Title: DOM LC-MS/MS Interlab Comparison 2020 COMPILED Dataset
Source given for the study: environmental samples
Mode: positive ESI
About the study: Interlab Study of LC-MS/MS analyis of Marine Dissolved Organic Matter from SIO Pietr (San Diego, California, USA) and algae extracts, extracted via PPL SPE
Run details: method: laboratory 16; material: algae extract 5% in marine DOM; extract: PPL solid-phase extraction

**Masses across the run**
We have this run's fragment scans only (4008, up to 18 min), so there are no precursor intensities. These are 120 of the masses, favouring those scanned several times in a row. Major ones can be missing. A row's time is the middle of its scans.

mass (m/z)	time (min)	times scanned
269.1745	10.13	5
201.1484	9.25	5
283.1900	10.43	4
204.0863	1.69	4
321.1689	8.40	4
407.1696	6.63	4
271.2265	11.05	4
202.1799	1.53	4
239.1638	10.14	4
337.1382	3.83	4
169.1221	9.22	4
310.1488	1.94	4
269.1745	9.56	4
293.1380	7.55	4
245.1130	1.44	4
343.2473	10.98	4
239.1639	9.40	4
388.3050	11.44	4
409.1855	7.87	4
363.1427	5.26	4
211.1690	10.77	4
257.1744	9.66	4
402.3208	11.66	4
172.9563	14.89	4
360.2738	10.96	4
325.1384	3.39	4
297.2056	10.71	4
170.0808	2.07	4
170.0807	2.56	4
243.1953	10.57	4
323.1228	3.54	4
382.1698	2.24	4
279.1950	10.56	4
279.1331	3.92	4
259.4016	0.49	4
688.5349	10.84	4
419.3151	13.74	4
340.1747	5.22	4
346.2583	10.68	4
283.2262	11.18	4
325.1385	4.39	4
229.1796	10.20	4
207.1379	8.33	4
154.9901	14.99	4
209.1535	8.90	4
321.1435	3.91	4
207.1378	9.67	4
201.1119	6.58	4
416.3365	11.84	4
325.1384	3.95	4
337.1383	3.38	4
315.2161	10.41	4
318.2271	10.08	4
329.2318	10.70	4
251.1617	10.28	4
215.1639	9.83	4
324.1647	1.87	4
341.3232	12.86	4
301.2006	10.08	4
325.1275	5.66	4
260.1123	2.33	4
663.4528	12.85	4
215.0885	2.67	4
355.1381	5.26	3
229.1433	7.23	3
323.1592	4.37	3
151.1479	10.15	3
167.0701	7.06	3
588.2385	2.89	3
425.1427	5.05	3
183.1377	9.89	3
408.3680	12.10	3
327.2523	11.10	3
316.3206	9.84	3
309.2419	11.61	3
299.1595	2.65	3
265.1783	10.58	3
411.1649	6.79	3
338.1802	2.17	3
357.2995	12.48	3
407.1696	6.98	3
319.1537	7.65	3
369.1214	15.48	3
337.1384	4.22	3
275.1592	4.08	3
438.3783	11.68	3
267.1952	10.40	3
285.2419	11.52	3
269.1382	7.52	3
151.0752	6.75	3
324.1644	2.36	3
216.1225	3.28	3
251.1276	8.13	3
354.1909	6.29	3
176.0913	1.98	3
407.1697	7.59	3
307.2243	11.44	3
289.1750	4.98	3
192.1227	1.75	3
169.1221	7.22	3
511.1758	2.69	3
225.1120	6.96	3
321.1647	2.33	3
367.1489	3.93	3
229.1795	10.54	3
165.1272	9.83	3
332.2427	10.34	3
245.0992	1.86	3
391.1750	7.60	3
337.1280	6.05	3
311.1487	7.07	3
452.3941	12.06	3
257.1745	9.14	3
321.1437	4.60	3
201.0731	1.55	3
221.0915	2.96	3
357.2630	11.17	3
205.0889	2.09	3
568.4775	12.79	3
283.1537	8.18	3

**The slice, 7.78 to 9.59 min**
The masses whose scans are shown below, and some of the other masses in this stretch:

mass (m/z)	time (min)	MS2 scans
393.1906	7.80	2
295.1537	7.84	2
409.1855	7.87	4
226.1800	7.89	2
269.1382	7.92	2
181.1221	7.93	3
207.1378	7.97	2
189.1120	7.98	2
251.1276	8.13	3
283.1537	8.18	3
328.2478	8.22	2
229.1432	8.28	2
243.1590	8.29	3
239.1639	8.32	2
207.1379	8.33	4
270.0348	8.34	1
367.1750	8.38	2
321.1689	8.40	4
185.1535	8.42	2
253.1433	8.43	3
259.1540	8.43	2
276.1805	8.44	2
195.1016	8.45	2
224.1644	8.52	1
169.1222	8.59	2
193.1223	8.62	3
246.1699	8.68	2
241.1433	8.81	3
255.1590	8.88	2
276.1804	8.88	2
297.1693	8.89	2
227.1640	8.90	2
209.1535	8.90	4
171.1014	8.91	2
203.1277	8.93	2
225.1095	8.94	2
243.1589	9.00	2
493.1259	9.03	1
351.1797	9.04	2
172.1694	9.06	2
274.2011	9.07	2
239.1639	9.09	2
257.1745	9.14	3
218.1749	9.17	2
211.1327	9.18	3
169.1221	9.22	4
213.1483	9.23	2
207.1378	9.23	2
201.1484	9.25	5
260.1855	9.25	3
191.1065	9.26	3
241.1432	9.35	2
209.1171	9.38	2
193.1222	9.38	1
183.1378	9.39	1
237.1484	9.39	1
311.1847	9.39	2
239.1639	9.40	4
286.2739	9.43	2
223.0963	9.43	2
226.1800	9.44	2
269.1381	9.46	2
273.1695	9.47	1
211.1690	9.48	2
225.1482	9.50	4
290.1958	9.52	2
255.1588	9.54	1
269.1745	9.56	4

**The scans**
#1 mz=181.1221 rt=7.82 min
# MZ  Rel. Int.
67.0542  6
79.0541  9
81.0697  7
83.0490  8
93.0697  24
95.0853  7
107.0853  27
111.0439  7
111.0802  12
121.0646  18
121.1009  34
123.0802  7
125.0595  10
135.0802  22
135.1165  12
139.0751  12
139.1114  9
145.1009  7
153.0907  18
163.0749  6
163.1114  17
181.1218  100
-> The ion is C11H17O2+. (p = 1.00).
Peak formulas, by exact mass: 67.0542 = C5H7+ (loss of C6H10O2); 79.0541 = C6H7+ (loss of C5H10O2); 81.0697 = C6H9+ (loss of C5H8O2); 83.0490 = C5H7O+ (loss of C6H10O); 93.0697 = C7H9+ (loss of C4H8O2); 95.0853 = C7H11+ (loss of C4H6O2); 107.0853 = C8H11+ (loss of C3H6O2); 111.0439 = C6H7O2+ (loss of C5H10); 111.0802 = C7H11O+ (loss of C4H6O); 121.0646 = C8H9O+ (loss of C3H8O); 121.1009 = C9H13+ (loss of C2H4O2); 123.0802 = C8H11O+ (loss of C3H6O); 125.0595 = C7H9O2+ (loss of C4H8); 135.0802 = C9H11O+ (loss of C2H6O); 135.1165 = C10H15+ (loss of CH2O2); 139.0751 = C8H11O2+ (loss of C3H6); 139.1114 = C9H15O+ (loss of C2H2O); 145.1009 = C11H13+ (loss of 2 H2O); 153.0907 = C9H13O2+ (loss of C2H4); 163.1114 = C11H15O+ (loss of H2O); 181.1218 = C11H17O2+ precursor

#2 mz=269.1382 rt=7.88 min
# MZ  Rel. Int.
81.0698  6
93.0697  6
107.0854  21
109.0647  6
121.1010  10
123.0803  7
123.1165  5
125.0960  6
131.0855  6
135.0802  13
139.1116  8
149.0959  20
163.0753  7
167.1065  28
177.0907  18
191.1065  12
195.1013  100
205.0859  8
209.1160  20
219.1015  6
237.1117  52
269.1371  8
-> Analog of Methyl jasmonate (CCC=CCC1C(=O)CCC1CC(=O)OC); mass difference +43.9898, +CO2. Formula C14H20O5, [M+H]+. The scaffold is a hypothesis.
Peak formulas, by exact mass: 81.0698 = C6H9+ (loss of C8H12O5); 93.0697 = C7H9+ (loss of C7H12O5); 107.0854 = C8H11+ (loss of C6H10O5); 109.0647 = C7H9O+ (loss of C7H12O4); 121.1010 = C9H13+ (loss of C5H8O5); 123.0803 = C8H11O+ (loss of C6H10O4); 123.1165 = C9H15+ (loss of C5H6O5); 131.0855 = C10H11+ (loss of C4H10O5); 149.0959 = C10H13O+ (loss of C4H8O4); 163.0753 = C10H11O2+ (loss of C4H10O3); 167.1065 = C10H15O2+ (loss of C4H6O3); 177.0907 = C11H13O2+ (loss of C3H8O3); 191.1065 = C12H15O2+ (loss of C2H6O3); 195.1013 = C11H15O3+ (loss of C3H6O2); 209.1160 = C12H17O3+ (loss of C2H4O2); 219.1015 = C13H15O3+; 237.1117 = C13H17O4+ (loss of CH4O); 269.1371 = C14H21O5+ precursor

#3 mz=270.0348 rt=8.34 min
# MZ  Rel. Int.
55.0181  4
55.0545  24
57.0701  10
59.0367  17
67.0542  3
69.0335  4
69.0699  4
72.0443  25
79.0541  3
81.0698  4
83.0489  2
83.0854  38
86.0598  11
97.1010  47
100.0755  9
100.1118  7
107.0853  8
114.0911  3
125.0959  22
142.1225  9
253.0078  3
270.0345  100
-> Formula candidates: C12H13ClNO2S+ 0.89. Top candidate: [M+H]+ of C12H12ClNO2S. Assuming C12H13ClNO2S+: assigned ions: 253.0078 C12H10ClO2S+, 107.0853 C8H11+, 100.0755 C5H10NO+, 86.0598 C4H8NO+, 83.0854 C6H11+, 83.0489 C5H7O+, 81.0698 C6H9+, 79.0541 C6H7+, 72.0443 C3H6NO+, 69.0699 C5H9+, 69.0335 C4H5O+, 67.0542 C5H7+, 57.0701 C4H9+, 55.0545 C4H7+, 55.0181 C3H3O+. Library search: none.

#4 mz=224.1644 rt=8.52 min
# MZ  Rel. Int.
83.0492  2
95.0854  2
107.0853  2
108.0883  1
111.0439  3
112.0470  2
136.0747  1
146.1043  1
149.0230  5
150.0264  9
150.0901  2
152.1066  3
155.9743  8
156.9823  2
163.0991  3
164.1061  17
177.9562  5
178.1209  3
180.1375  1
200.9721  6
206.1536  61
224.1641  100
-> Likely formula C13H21NO2 ([M+H]+, ion C13H22NO2+). (p = 0.82).
Peak formulas, by exact mass: 111.0439 = C6H7O2+ (loss of C7H15N); 152.1066 = C9H14NO+ (loss of C4H8O); 164.1061 = C10H14NO+ (loss of C3H8O); 206.1536 = C13H20NO+ (loss of H2O); 224.1641 = C13H22NO2+ precursor

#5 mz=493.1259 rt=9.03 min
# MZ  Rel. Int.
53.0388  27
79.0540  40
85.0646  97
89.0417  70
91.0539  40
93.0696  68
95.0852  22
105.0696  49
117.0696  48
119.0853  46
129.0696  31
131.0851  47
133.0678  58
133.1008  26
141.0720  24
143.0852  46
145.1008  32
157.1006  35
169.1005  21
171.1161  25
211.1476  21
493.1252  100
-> By mass alone: 171.1161 C13H15+, 169.1005 C13H13+, 157.1006 C12H13+, 145.1008 C11H13+, 143.0852 C11H11+, 133.1008 C10H13+, 131.0851 C10H11+, 129.0696 C10H9+, 119.0853 C9H11+, 117.0696 C9H9+, 105.0696 C8H9+, 95.0852 C7H11+, 93.0696 C7H9+, 91.0539 C7H7+, 85.0646 C5H9O+, 79.0540 C6H7+, 53.0388 C4H5+. No formula scored well. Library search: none.

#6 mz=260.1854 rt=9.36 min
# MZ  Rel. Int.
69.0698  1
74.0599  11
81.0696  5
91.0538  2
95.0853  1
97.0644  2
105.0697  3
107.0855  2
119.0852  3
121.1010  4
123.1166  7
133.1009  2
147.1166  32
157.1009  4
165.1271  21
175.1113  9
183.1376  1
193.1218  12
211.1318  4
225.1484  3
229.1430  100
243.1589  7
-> The ion is C13H26NO4+. (p = 1.00).
Peak formulas, by exact mass: 81.0696 = C6H9+ (loss of C7H17NO4); 123.1166 = C9H15+ (loss of C4H11NO4); 147.1166 = C11H15+; 165.1271 = C11H17O+; 175.1113 = C12H15O+; 193.1218 = C12H17O2+; 211.1318 = C12H19O3+; 229.1430 = C12H21O4+ (loss of CH5N); 243.1589 = C13H23O4+ (loss of NH3)

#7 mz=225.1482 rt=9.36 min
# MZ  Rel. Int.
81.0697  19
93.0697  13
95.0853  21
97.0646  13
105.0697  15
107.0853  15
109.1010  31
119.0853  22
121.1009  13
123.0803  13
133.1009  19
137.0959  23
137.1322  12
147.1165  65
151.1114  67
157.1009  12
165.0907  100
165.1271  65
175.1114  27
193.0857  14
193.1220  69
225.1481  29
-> The ion is C13H21O3+. (p = 1.00).
Peak formulas, by exact mass: 81.0697 = C6H9+ (loss of C7H12O3); 93.0697 = C7H9+ (loss of C6H12O3); 95.0853 = C7H11+ (loss of C6H10O3); 97.0646 = C6H9O+ (loss of C7H12O2); 105.0697 = C8H9+ (loss of C5H12O3); 107.0853 = C8H11+ (loss of C5H10O3); 109.1010 = C8H13+ (loss of C5H8O3); 119.0853 = C9H11+ (loss of C4H10O3); 121.1009 = C9H13+ (loss of C4H8O3); 123.0803 = C8H11O+ (loss of C5H10O2); 133.1009 = C10H13+ (loss of C3H8O3); 137.0959 = C9H13O+ (loss of C4H8O2); 137.1322 = C10H17+ (loss of C3H4O3); 147.1165 = C11H15+ (loss of C2H6O3); 151.1114 = C10H15O+ (loss of C3H6O2); 157.1009 = C12H13+; 165.0907 = C10H13O2+ (loss of C3H8O); 165.1271 = C11H17O+ (loss of C2H4O2); 175.1114 = C12H15O+; 193.1220 = C12H17O2+ (loss of CH4O); 225.1481 = C13H21O3+ precursor

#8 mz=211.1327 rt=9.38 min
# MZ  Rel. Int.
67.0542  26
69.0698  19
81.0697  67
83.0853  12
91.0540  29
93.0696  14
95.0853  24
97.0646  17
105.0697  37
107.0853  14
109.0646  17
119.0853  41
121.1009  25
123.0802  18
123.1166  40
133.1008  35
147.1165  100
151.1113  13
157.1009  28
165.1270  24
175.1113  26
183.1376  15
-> The ion is C12H19O3+. (p = 1.00).
Peak formulas, by exact mass: 67.0542 = C5H7+ (loss of C7H12O3); 69.0698 = C5H9+ (loss of C7H10O3); 81.0697 = C6H9+ (loss of C6H10O3); 83.0853 = C6H11+ (loss of C6H8O3); 91.0540 = C7H7+ (loss of C5H12O3); 93.0696 = C7H9+ (loss of C5H10O3); 95.0853 = C7H11+ (loss of C5H8O3); 97.0646 = C6H9O+ (loss of C6H10O2); 105.0697 = C8H9+ (loss of C4H10O3); 107.0853 = C8H11+ (loss of C4H8O3); 109.0646 = C7H9O+ (loss of C5H10O2); 119.0853 = C9H11+ (loss of C3H8O3); 121.1009 = C9H13+ (loss of C3H6O3); 123.0802 = C8H11O+ (loss of C4H8O2); 123.1166 = C9H15+ (loss of C3H4O3); 133.1008 = C10H13+ (loss of C2H6O3); 147.1165 = C11H15+ (loss of CH2O2 + H2O); 151.1113 = C10H15O+ (loss of C2H4O2); 157.1009 = C12H13+ (loss of 3 H2O); 165.1270 = C11H17O+ (loss of CH2O2); 175.1113 = C12H15O+ (loss of 2 H2O); 183.1376 = C11H19O2+ (loss of CO)

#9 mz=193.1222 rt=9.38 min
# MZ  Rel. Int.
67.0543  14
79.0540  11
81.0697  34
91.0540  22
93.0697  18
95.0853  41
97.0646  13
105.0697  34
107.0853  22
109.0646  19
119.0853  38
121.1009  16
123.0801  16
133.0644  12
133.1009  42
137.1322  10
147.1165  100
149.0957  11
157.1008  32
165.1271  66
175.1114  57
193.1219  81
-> The ion is C12H17O2+. (p = 1.00).
Peak formulas, by exact mass: 67.0543 = C5H7+ (loss of C7H10O2); 79.0540 = C6H7+ (loss of C6H10O2); 81.0697 = C6H9+ (loss of C6H8O2); 91.0540 = C7H7+ (loss of C5H10O2); 93.0697 = C7H9+ (loss of C5H8O2); 95.0853 = C7H11+ (loss of C5H6O2); 97.0646 = C6H9O+ (loss of C6H8O); 105.0697 = C8H9+ (loss of C4H8O2); 107.0853 = C8H11+ (loss of C4H6O2); 109.0646 = C7H9O+ (loss of C5H8O); 119.0853 = C9H11+ (loss of C3H6O2); 121.1009 = C9H13+ (loss of C3H4O2); 123.0801 = C8H11O+ (loss of C4H6O); 133.0644 = C9H9O+ (loss of C3H8O); 133.1009 = C10H13+ (loss of C2H4O2); 137.1322 = C10H17+ (loss of C2O2); 147.1165 = C11H15+ (loss of CH2O2); 149.0957 = C10H13O+ (loss of C2H4O); 157.1008 = C12H13+ (loss of 2 H2O); 165.1271 = C11H17O+ (loss of CO); 175.1114 = C12H15O+ (loss of H2O); 193.1219 = C12H17O2+ precursor

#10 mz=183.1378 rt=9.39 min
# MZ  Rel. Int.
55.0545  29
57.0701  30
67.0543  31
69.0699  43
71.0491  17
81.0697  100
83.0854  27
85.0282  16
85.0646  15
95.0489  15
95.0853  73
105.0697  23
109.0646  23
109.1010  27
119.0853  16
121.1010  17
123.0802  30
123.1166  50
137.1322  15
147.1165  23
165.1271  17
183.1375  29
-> The ion is C11H19O2+. (p = 1.00).
Peak formulas, by exact mass: 55.0545 = C4H7+ (loss of C7H12O2); 57.0701 = C4H9+ (loss of C7H10O2); 67.0543 = C5H7+ (loss of C6H12O2); 69.0699 = C5H9+ (loss of C6H10O2); 71.0491 = C4H7O+ (loss of C7H12O); 81.0697 = C6H9+ (loss of C5H10O2); 83.0854 = C6H11+ (loss of C5H8O2); 85.0282 = C4H5O2+ (loss of C7H14); 85.0646 = C5H9O+ (loss of C6H10O); 95.0489 = C6H7O+ (loss of C5H12O); 95.0853 = C7H11+ (loss of C4H8O2); 105.0697 = C8H9+; 109.0646 = C7H9O+ (loss of C4H10O); 109.1010 = C8H13+ (loss of C3H6O2); 119.0853 = C9H11+; 121.1010 = C9H13+ (loss of C2H6O2); 123.0802 = C8H11O+ (loss of C3H8O); 123.1166 = C9H15+ (loss of C2H4O2); 137.1322 = C10H17+ (loss of CH2O2); 147.1165 = C11H15+ (loss of 2 H2O); 165.1271 = C11H17O+ (loss of H2O); 183.1375 = C11H19O2+ precursor

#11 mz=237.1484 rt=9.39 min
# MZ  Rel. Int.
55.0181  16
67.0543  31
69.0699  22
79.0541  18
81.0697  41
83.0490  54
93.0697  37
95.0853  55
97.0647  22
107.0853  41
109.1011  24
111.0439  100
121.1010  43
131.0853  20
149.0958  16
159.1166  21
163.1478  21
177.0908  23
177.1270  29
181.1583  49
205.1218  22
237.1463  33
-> The ion is C14H21O3+. (p = 1.00).
Peak formulas, by exact mass: 55.0181 = C3H3O+ (loss of C11H18O2); 67.0543 = C5H7+ (loss of C9H14O3); 69.0699 = C5H9+ (loss of C9H12O3); 79.0541 = C6H7+ (loss of C8H14O3); 81.0697 = C6H9+ (loss of C8H12O3); 83.0490 = C5H7O+ (loss of C9H14O2); 93.0697 = C7H9+ (loss of C7H12O3); 95.0853 = C7H11+ (loss of C7H10O3); 97.0647 = C6H9O+ (loss of C8H12O2); 107.0853 = C8H11+ (loss of C6H10O3); 109.1011 = C8H13+ (loss of C6H8O3); 111.0439 = C6H7O2+ (loss of C8H14O); 121.1010 = C9H13+ (loss of C5H8O3); 131.0853 = C10H11+ (loss of C4H10O3); 149.0958 = C10H13O+ (loss of C4H8O2); 159.1166 = C12H15+ (loss of C2H6O3); 163.1478 = C12H19+ (loss of C2H2O3); 177.0908 = C11H13O2+ (loss of C3H8O); 177.1270 = C12H17O+ (loss of C2H4O2); 181.1583 = C12H21O+ (loss of C2O2); 205.1218 = C13H17O2+ (loss of CH4O); 237.1463 = C14H21O3+ precursor

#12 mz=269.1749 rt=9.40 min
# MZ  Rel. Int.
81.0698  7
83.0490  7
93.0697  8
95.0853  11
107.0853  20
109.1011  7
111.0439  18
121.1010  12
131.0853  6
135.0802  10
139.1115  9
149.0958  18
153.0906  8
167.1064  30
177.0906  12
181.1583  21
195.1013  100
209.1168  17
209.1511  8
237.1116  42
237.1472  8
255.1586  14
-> The ion is C15H25O4+. (p = 0.99).
Peak formulas, by exact mass: 81.0698 = C6H9+ (loss of C9H16O4); 83.0490 = C5H7O+ (loss of C10H18O3); 93.0697 = C7H9+ (loss of C8H16O4); 95.0853 = C7H11+ (loss of C8H14O4); 107.0853 = C8H11+ (loss of C7H14O4); 109.1011 = C8H13+ (loss of C7H12O4); 111.0439 = C6H7O2+ (loss of C9H18O2); 121.1010 = C9H13+ (loss of C6H12O4); 131.0853 = C10H11+; 135.0802 = C9H11O+ (loss of C6H14O3); 139.1115 = C9H15O+ (loss of C6H10O3); 149.0958 = C10H13O+ (loss of C5H12O3); 153.0906 = C9H13O2+ (loss of C6H12O2); 167.1064 = C10H15O2+ (loss of C5H10O2); 181.1583 = C12H21O+ (loss of C3H4O3); 195.1013 = C11H15O3+ (loss of C4H10O); 209.1168 = C12H17O3+ (loss of C3H8O); 237.1472 = C14H21O3+ (loss of CH4O); 255.1586 = C14H23O4+ (loss of CH2)

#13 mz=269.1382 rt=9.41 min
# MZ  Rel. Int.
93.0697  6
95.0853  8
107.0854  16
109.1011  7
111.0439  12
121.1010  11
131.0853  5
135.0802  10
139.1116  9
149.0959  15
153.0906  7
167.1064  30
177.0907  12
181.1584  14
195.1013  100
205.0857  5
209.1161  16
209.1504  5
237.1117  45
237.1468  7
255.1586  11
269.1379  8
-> Likely formula C14H20O5 ([M+H]+, ion C14H21O5+). (p = 0.95).
Peak formulas, by exact mass: 93.0697 = C7H9+ (loss of C7H12O5); 95.0853 = C7H11+ (loss of C7H10O5); 107.0854 = C8H11+ (loss of C6H10O5); 109.1011 = C8H13+ (loss of C6H8O5); 111.0439 = C6H7O2+ (loss of C8H14O3); 121.1010 = C9H13+ (loss of C5H8O5); 131.0853 = C10H11+ (loss of C4H10O5); 135.0802 = C9H11O+ (loss of C5H10O4); 139.1116 = C9H15O+ (loss of C5H6O4); 149.0959 = C10H13O+ (loss of C4H8O4); 153.0906 = C9H13O2+ (loss of C5H8O3); 167.1064 = C10H15O2+ (loss of C4H6O3); 177.0907 = C11H13O2+ (loss of C3H8O3); 181.1584 = C12H21O+ (loss of C2O4); 195.1013 = C11H15O3+ (loss of C3H6O2); 205.0857 = C12H13O3+; 209.1161 = C12H17O3+ (loss of C2H4O2); 237.1117 = C13H17O4+ (loss of CH4O); 269.1379 = C14H21O5+ precursor

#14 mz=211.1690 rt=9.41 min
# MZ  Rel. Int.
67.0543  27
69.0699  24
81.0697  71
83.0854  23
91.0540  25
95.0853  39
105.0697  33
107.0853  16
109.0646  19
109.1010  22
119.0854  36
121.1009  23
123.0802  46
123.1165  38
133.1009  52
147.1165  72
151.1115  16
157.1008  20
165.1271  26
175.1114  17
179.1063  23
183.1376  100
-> The ion is C13H23O2+. (p = 0.97).
Peak formulas, by exact mass: 67.0543 = C5H7+ (loss of C8H16O2); 69.0699 = C5H9+ (loss of C8H14O2); 81.0697 = C6H9+ (loss of C7H14O2); 83.0854 = C6H11+ (loss of C7H12O2); 91.0540 = C7H7+; 95.0853 = C7H11+ (loss of C6H12O2); 105.0697 = C8H9+; 107.0853 = C8H11+ (loss of C5H12O2); 109.0646 = C7H9O+ (loss of C6H14O); 109.1010 = C8H13+ (loss of C5H10O2); 121.1009 = C9H13+ (loss of C4H10O2); 123.0802 = C8H11O+ (loss of C5H12O); 123.1165 = C9H15+ (loss of C4H8O2); 133.1009 = C10H13+; 147.1165 = C11H15+; 151.1115 = C10H15O+ (loss of C3H8O); 165.1271 = C11H17O+ (loss of C2H6O); 183.1376 = C11H19O2+ (loss of C2H4)

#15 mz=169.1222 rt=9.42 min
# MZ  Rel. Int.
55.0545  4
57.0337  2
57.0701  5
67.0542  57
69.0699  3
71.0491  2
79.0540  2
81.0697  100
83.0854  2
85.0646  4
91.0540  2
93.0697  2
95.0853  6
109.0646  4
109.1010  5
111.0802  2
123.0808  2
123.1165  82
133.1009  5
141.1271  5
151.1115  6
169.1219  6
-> The ion is C10H17O2+. (p = 1.00).
Peak formulas, by exact mass: 55.0545 = C4H7+ (loss of C6H10O2); 57.0701 = C4H9+ (loss of C6H8O2); 67.0542 = C5H7+ (loss of C5H10O2); 81.0697 = C6H9+ (loss of C4H8O2); 95.0853 = C7H11+ (loss of C3H6O2); 109.0646 = C7H9O+ (loss of C3H8O); 109.1010 = C8H13+ (loss of C2H4O2); 123.1165 = C9H15+ (loss of CH2O2); 133.1009 = C10H13+ (loss of 2 H2O); 141.1271 = C9H17O+ (loss of CO); 151.1115 = C10H15O+ (loss of H2O); 169.1219 = C10H17O2+ precursor

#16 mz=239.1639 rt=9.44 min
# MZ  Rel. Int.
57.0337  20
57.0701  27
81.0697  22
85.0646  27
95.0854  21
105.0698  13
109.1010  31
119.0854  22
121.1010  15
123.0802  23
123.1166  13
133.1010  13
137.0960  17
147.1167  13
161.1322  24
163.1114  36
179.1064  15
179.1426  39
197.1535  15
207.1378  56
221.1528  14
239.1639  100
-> Level 3: related to the [M+H]+ ion of Methyl jasmonate, CCC=CCC1C(=O)CCC1CC(=O)OC, with +CH2 (+14.0157 Da). Formula C14H22O3, [M+H]+. The link is tentative.
Peak formulas, by exact mass: 57.0337 = C3H5O+ (loss of C11H18O2); 57.0701 = C4H9+ (loss of C10H14O3); 81.0697 = C6H9+ (loss of C8H14O3); 85.0646 = C5H9O+ (loss of C9H14O2); 95.0854 = C7H11+ (loss of C7H12O3); 105.0698 = C8H9+ (loss of C6H14O3); 109.1010 = C8H13+ (loss of C6H10O3); 119.0854 = C9H11+ (loss of C5H12O3); 121.1010 = C9H13+ (loss of C5H10O3); 123.0802 = C8H11O+ (loss of C6H12O2); 123.1166 = C9H15+ (loss of C5H8O3); 133.1010 = C10H13+ (loss of C4H10O3); 137.0960 = C9H13O+ (loss of C5H10O2); 147.1167 = C11H15+ (loss of C3H8O3); 161.1322 = C12H17+ (loss of C2H6O3); 163.1114 = C11H15O+ (loss of C3H8O2); 179.1064 = C11H15O2+ (loss of C3H8O); 179.1426 = C12H19O+ (loss of C2H4O2); 207.1378 = C13H19O2+ (loss of CH4O); 221.1528 = C14H21O2+ (loss of H2O); 239.1639 = C14H23O3+ precursor

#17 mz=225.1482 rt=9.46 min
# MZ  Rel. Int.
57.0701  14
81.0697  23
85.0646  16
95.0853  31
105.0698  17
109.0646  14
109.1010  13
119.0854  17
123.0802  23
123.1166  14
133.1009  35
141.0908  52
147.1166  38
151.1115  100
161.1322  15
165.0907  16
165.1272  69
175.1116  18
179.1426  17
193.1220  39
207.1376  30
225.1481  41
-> Likely formula C13H20O3 ([M+H]+, ion C13H21O3+). (p = 0.99).
Peak formulas, by exact mass: 57.0701 = C4H9+ (loss of C9H12O3); 81.0697 = C6H9+ (loss of C7H12O3); 85.0646 = C5H9O+ (loss of C8H12O2); 95.0853 = C7H11+ (loss of C6H10O3); 105.0698 = C8H9+ (loss of C5H12O3); 109.0646 = C7H9O+ (loss of C6H12O2); 109.1010 = C8H13+ (loss of C5H8O3); 119.0854 = C9H11+ (loss of C4H10O3); 123.0802 = C8H11O+ (loss of C5H10O2); 123.1166 = C9H15+ (loss of C4H6O3); 133.1009 = C10H13+ (loss of C3H8O3); 141.0908 = C8H13O2+ (loss of C5H8O); 147.1166 = C11H15+ (loss of C2H6O3); 151.1115 = C10H15O+ (loss of C3H6O2); 161.1322 = C12H17+ (loss of CH2O2 + H2O); 165.0907 = C10H13O2+ (loss of C3H8O); 165.1272 = C11H17O+ (loss of C2H4O2); 175.1116 = C12H15O+; 179.1426 = C12H19O+ (loss of CH2O2); 193.1220 = C12H17O2+ (loss of CH4O); 207.1376 = C13H19O2+ (loss of H2O); 225.1481 = C13H21O3+ precursor

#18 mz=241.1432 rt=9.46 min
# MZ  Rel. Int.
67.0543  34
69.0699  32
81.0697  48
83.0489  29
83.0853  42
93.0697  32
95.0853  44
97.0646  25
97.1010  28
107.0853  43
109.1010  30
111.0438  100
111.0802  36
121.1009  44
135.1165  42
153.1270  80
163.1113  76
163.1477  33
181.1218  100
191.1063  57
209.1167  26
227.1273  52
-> The ion is C13H21O4+. (p = 0.99).
Possible structures for C13H20O4 [M+H]+ (probability): methyl 7-(3-hydroxy-5-oxocyclopenten-1-yl)heptanoate, COC(=O)CCCCCCC1=CC(O)CC1=O (0.09); methyl 7-(2,5-dioxocyclopentyl)heptanoate, COC(=O)CCCCCCC1C(=O)CCC1=O (0.09); methyl 7-(2-methyl-5-oxo-2H-furan-4-yl)heptanoate, COC(=O)CCCCCCC1=CC(C)OC1=O (0.04); methyl 7-(4-hydroxy-5-oxocyclopenten-1-yl)heptanoate, COC(=O)CCCCCCC1=CCC(O)C1=O (0.04); other (0.74)
Peak formulas, by exact mass: 67.0543 = C5H7+ (loss of C8H14O4); 69.0699 = C5H9+ (loss of C8H12O4); 81.0697 = C6H9+ (loss of C7H12O4); 83.0489 = C5H7O+ (loss of C8H14O3); 83.0853 = C6H11+ (loss of C7H10O4); 93.0697 = C7H9+ (loss of C6H12O4); 95.0853 = C7H11+ (loss of C6H10O4); 97.0646 = C6H9O+ (loss of C7H12O3); 97.1010 = C7H13+ (loss of C6H8O4); 107.0853 = C8H11+ (loss of C5H10O4); 109.1010 = C8H13+ (loss of C5H8O4); 111.0438 = C6H7O2+ (loss of C7H14O2); 111.0802 = C7H11O+ (loss of C6H10O3); 121.1009 = C9H13+ (loss of C4H8O4); 135.1165 = C10H15+ (loss of C3H6O4); 153.1270 = C10H17O+ (loss of C3H4O3); 163.1113 = C11H15O+ (loss of C2H6O3); 163.1477 = C12H19+ (loss of CH2O4); 181.1218 = C11H17O2+ (loss of C2H4O2); 191.1063 = C12H15O2+; 209.1167 = C12H17O3+ (loss of CH4O); 227.1273 = C12H19O4+ (loss of CH2)

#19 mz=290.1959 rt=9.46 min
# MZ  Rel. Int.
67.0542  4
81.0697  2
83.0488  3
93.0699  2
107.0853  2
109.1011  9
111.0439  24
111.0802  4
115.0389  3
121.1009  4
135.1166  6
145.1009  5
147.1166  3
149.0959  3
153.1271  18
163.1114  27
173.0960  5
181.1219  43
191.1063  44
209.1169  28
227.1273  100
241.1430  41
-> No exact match. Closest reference: 4-Oxododecanedioic acid, O=C(O)CCCCCCCC(=O)CCC(=O)O ([M+NH4]+ 262.1649), shifted by +28.0313 (+C2H4). Likely C14H24O5, observed as [M+NH4]+. The link is tentative.
Peak formulas, by exact mass: 83.0488 = C5H7O+; 93.0699 = C7H9+; 107.0853 = C8H11+; 109.1011 = C8H13+ (loss of C6H15NO5); 111.0439 = C6H7O2+; 111.0802 = C7H11O+ (loss of C7H17NO4); 121.1009 = C9H13+; 135.1166 = C10H15+; 145.1009 = C11H13+; 147.1166 = C11H15+; 149.0959 = C10H13O+; 153.1271 = C10H17O+ (loss of C4H11NO4); 163.1114 = C11H15O+; 173.0960 = C12H13O+; 181.1219 = C11H17O2+; 191.1063 = C12H15O2+; 209.1169 = C12H17O3+; 227.1273 = C12H19O4+

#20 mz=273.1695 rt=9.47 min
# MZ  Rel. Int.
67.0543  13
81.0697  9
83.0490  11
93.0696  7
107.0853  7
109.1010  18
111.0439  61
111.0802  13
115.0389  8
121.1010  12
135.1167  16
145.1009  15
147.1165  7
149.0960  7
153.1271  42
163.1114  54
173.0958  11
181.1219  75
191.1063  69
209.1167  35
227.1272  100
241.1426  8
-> Elutes with scan 19, and the two masses fit one molecule, C14H24O5, as [M+NH4]+ there and [M+H]+ here. So this ion is probably C14H25O5+.
Peak formulas, by exact mass: 67.0543 = C5H7+; 81.0697 = C6H9+ (loss of C8H16O5); 83.0490 = C5H7O+ (loss of C9H18O4); 93.0696 = C7H9+ (loss of C7H16O5); 107.0853 = C8H11+ (loss of C6H14O5); 109.1010 = C8H13+ (loss of C6H12O5); 111.0439 = C6H7O2+ (loss of C8H18O3); 111.0802 = C7H11O+ (loss of C7H14O4); 115.0389 = C5H7O3+ (loss of C9H18O2); 121.1010 = C9H13+ (loss of C5H12O5); 135.1167 = C10H15+ (loss of C4H10O5); 145.1009 = C11H13+; 147.1165 = C11H15+; 149.0960 = C10H13O+; 153.1271 = C10H17O+ (loss of C4H8O4); 163.1114 = C11H15O+; 173.0958 = C12H13O+; 181.1219 = C11H17O2+ (loss of C3H8O3); 191.1063 = C12H15O2+; 209.1167 = C12H17O3+; 227.1272 = C12H19O4+ (loss of C2H6O); 241.1426 = C13H21O4+ (loss of CH4O)

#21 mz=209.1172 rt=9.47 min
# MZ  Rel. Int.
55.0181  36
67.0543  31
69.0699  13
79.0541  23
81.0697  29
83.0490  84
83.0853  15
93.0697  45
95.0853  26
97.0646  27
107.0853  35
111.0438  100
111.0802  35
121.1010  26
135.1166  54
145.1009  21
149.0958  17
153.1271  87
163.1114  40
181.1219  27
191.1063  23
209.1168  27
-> The ion is C12H17O3+. (p = 1.00).
Peak formulas, by exact mass: 55.0181 = C3H3O+ (loss of C9H14O2); 67.0543 = C5H7+ (loss of C7H10O3); 69.0699 = C5H9+ (loss of C7H8O3); 79.0541 = C6H7+ (loss of C6H10O3); 81.0697 = C6H9+ (loss of C6H8O3); 83.0490 = C5H7O+ (loss of C7H10O2); 83.0853 = C6H11+ (loss of C6H6O3); 93.0697 = C7H9+ (loss of C5H8O3); 95.0853 = C7H11+ (loss of C5H6O3); 97.0646 = C6H9O+ (loss of C6H8O2); 107.0853 = C8H11+ (loss of C4H6O3); 111.0438 = C6H7O2+ (loss of C6H10O); 111.0802 = C7H11O+ (loss of C5H6O2); 121.1010 = C9H13+ (loss of C3H4O3); 135.1166 = C10H15+ (loss of C2H2O3); 145.1009 = C11H13+ (loss of CH2O2 + H2O); 149.0958 = C10H13O+ (loss of C2H4O2); 153.1271 = C10H17O+ (loss of C2O2); 163.1114 = C11H15O+ (loss of CH2O2); 181.1219 = C11H17O2+ (loss of CO); 191.1063 = C12H15O2+ (loss of H2O); 209.1168 = C12H17O3+ precursor

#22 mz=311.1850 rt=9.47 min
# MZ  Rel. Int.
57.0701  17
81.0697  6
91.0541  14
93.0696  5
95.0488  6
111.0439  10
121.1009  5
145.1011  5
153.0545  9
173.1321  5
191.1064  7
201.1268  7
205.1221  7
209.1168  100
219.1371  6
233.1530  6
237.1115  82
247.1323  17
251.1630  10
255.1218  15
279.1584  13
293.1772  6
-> The ion is C17H27O5+. (p = 0.99).
Peak formulas, by exact mass: 57.0701 = C4H9+; 81.0697 = C6H9+; 91.0541 = C7H7+; 93.0696 = C7H9+; 95.0488 = C6H7O+; 111.0439 = C6H7O2+; 121.1009 = C9H13+ (loss of C8H14O5); 145.1011 = C11H13+ (loss of C6H14O5); 153.0545 = C8H9O3+ (loss of C9H18O2); 173.1321 = C13H17+ (loss of C4H10O5); 191.1064 = C12H15O2+ (loss of C5H12O3); 201.1268 = C14H17O+; 205.1221 = C13H17O2+ (loss of C4H10O3); 209.1168 = C12H17O3+ (loss of C5H10O2); 219.1371 = C14H19O2+ (loss of C3H8O3); 233.1530 = C15H21O2+ (loss of C2H6O3); 237.1115 = C13H17O4+ (loss of C4H10O); 247.1323 = C15H19O3+; 251.1630 = C15H23O3+ (loss of C2H4O2); 255.1218 = C13H19O5+ (loss of C4H8); 279.1584 = C16H23O4+ (loss of CH4O)

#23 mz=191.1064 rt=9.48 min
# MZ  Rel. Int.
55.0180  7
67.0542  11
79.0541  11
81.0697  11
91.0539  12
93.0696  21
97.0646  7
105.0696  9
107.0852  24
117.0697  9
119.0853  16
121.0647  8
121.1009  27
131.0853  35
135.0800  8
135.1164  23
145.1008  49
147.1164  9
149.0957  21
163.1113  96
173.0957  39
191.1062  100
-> The ion is C12H15O2+. (p = 1.00).
Peak formulas, by exact mass: 55.0180 = C3H3O+ (loss of C9H12O); 67.0542 = C5H7+ (loss of C7H8O2); 79.0541 = C6H7+ (loss of C6H8O2); 81.0697 = C6H9+ (loss of C6H6O2); 91.0539 = C7H7+ (loss of C5H8O2); 93.0696 = C7H9+ (loss of C5H6O2); 97.0646 = C6H9O+ (loss of C6H6O); 105.0696 = C8H9+ (loss of C4H6O2); 107.0852 = C8H11+ (loss of C4H4O2); 117.0697 = C9H9+ (loss of C3H6O2); 119.0853 = C9H11+ (loss of C3H4O2); 121.0647 = C8H9O+ (loss of C4H6O); 121.1009 = C9H13+ (loss of C3H2O2); 131.0853 = C10H11+ (loss of C2H4O2); 135.0800 = C9H11O+ (loss of C3H4O); 135.1164 = C10H15+ (loss of C2O2); 145.1008 = C11H13+ (loss of CH2O2); 147.1164 = C11H15+ (loss of CO2); 149.0957 = C10H13O+ (loss of C2H2O); 163.1113 = C11H15O+ (loss of CO); 173.0957 = C12H13O+ (loss of H2O); 191.1062 = C12H15O2+ precursor

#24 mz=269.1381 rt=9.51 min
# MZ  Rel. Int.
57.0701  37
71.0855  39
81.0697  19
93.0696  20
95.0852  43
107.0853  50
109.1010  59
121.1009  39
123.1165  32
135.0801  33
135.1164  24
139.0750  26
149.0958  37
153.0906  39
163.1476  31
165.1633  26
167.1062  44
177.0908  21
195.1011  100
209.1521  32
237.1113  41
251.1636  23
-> Likely formula C14H20O5 ([M+H]+, ion C14H21O5+). (p = 0.77).
Peak formulas, by exact mass: 57.0701 = C4H9+; 71.0855 = C5H11+ (loss of C9H10O5); 81.0697 = C6H9+ (loss of C8H12O5); 93.0696 = C7H9+ (loss of C7H12O5); 95.0852 = C7H11+ (loss of C7H10O5); 107.0853 = C8H11+ (loss of C6H10O5); 109.1010 = C8H13+ (loss of C6H8O5); 121.1009 = C9H13+ (loss of C5H8O5); 123.1165 = C9H15+ (loss of C5H6O5); 135.0801 = C9H11O+ (loss of C5H10O4); 135.1164 = C10H15+ (loss of C4H6O5); 139.0750 = C8H11O2+ (loss of C6H10O3); 149.0958 = C10H13O+ (loss of C4H8O4); 153.0906 = C9H13O2+ (loss of C5H8O3); 163.1476 = C12H19+ (loss of C2H2O5); 167.1062 = C10H15O2+ (loss of C4H6O3); 177.0908 = C11H13O2+ (loss of C3H8O3); 195.1011 = C11H15O3+ (loss of C3H6O2); 237.1113 = C13H17O4+ (loss of CH4O)

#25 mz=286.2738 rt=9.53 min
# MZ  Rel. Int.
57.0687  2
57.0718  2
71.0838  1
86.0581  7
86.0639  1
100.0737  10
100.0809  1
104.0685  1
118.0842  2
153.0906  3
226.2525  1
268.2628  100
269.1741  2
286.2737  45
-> The ion is C17H36NO2+. A better scan would help confirm this. (p = 0.97).
Possible structures for C17H36NO2 [M]+ (probability): 2-carboxyethyl-dodecyl-dimethylazanium, CCCCCCCCCCCC[N+](C)(C)CCC(=O)O (0.39); other (0.61)
Peak formulas, by exact mass: 268.2628 = C17H34NO+ (loss of H2O); 286.2737 = C17H36NO2+ precursor

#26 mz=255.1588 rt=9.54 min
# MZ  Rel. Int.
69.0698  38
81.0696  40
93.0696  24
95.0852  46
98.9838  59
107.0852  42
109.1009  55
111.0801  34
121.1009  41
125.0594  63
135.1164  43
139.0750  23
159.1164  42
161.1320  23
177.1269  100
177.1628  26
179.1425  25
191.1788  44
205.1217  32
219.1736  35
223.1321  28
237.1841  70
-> Likely formula C14H22O4 ([M+H]+, ion C14H23O4+). (p = 0.72).
Peak formulas, by exact mass: 69.0698 = C5H9+ (loss of C9H14O4); 81.0696 = C6H9+ (loss of C8H14O4); 93.0696 = C7H9+ (loss of C7H14O4); 95.0852 = C7H11+ (loss of C7H12O4); 107.0852 = C8H11+ (loss of C6H12O4); 109.1009 = C8H13+ (loss of C6H10O4); 111.0801 = C7H11O+ (loss of C7H12O3); 121.1009 = C9H13+ (loss of C5H10O4); 125.0594 = C7H9O2+ (loss of C7H14O2); 135.1164 = C10H15+ (loss of C4H8O4); 139.0750 = C8H11O2+ (loss of C6H12O2); 159.1164 = C12H15+; 161.1320 = C12H17+ (loss of C2H6O4); 177.1269 = C12H17O+ (loss of C2H6O3); 177.1628 = C13H21+ (loss of CH2O4); 179.1425 = C12H19O+ (loss of C2H4O3); 205.1217 = C13H17O2+; 223.1321 = C13H19O3+ (loss of CH4O)

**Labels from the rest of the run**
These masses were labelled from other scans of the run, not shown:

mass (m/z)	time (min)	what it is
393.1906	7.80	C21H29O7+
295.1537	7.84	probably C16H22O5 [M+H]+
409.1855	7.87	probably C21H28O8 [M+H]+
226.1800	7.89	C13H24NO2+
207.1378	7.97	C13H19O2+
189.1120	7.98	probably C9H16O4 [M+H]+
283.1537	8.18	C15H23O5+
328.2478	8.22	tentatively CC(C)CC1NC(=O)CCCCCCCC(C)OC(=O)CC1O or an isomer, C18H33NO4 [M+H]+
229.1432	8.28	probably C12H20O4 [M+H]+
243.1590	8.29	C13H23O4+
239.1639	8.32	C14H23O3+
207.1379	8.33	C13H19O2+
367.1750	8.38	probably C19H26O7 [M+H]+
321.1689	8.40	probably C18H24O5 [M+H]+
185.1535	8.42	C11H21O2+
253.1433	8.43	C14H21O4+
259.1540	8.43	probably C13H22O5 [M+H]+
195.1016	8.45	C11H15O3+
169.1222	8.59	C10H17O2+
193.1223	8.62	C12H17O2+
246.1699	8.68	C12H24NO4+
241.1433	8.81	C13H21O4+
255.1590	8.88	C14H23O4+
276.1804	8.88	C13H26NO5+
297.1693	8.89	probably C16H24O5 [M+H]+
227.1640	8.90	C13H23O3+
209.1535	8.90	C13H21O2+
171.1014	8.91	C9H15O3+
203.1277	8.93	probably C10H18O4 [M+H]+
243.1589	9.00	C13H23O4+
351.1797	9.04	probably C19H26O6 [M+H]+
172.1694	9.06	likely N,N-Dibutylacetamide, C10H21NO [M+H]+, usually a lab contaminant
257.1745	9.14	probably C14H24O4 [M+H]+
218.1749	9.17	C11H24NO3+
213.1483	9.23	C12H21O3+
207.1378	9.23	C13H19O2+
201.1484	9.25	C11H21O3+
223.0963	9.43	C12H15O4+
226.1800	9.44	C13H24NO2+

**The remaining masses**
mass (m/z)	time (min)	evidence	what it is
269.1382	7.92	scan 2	probably C14H20O5 [M+H]+
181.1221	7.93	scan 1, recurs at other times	C11H17O2+ (perhaps background, or a peak's tail)
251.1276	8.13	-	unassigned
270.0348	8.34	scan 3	unassigned
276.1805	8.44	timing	probably [M+NH4]+ of the molecule that gives 259.1540 (C13H22O5)
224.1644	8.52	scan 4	probably C13H21NO2 [M+H]+
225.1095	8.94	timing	probably [M+Na]+ of the molecule that gives 203.1277 (C10H18O4)
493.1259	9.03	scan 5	unassigned
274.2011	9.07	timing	probably [M+NH4]+ of the molecule that gives 257.1745 (C14H24O4)
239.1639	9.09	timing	probably [M+H-H2O]+ of the molecule that gives 257.1745 (C14H24O4)
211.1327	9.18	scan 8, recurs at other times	C12H19O3+ (perhaps background, or a peak's tail)
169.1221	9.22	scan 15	C10H17O2+
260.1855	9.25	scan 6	C13H26NO4+
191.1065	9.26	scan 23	C12H15O2+
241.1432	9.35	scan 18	C13H21O4+
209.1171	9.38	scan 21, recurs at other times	C12H17O3+ (perhaps background, or a peak's tail)
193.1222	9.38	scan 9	C12H17O2+
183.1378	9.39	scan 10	C11H19O2+
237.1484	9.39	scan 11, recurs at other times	C14H21O3+ (perhaps background, or a peak's tail)
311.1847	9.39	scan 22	C17H27O5+
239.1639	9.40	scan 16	probably C14H22O3 [M+H]+
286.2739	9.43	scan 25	probably C17H36NO2+
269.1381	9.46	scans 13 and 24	probably C14H20O5 [M+H]+
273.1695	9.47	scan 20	probably C14H24O5 [M+H]+
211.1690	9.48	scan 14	C13H23O2+, in a PEG-type series, so probably a contaminant
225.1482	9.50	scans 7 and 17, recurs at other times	probably C13H20O3 [M+H]+ (perhaps background, or a peak's tail)
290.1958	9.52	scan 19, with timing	probably [M+NH4]+ of the molecule that gives 273.1695 (C14H24O5)
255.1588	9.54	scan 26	probably C14H22O4 [M+H]+
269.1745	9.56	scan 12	C15H25O4+

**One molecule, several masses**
- At 8.43 min, 2 masses probably come from one molecule, C13H22O5: 259.1540 [M+H]+ and 276.1805 [M+NH4]+.
- At 8.93 min, 2 masses probably come from one molecule, C10H18O4: 203.1277 [M+H]+ and 225.1095 [M+Na]+.
- At 9.14 min, 3 masses probably come from one molecule, C14H24O4: 257.1745 [M+H]+, 274.2011 [M+NH4]+ and 239.1639 [M+H-H2O]+.
- At 9.47 min, 2 masses probably come from one molecule, C14H24O5: 273.1695 [M+H]+ and 290.1958 [M+NH4]+.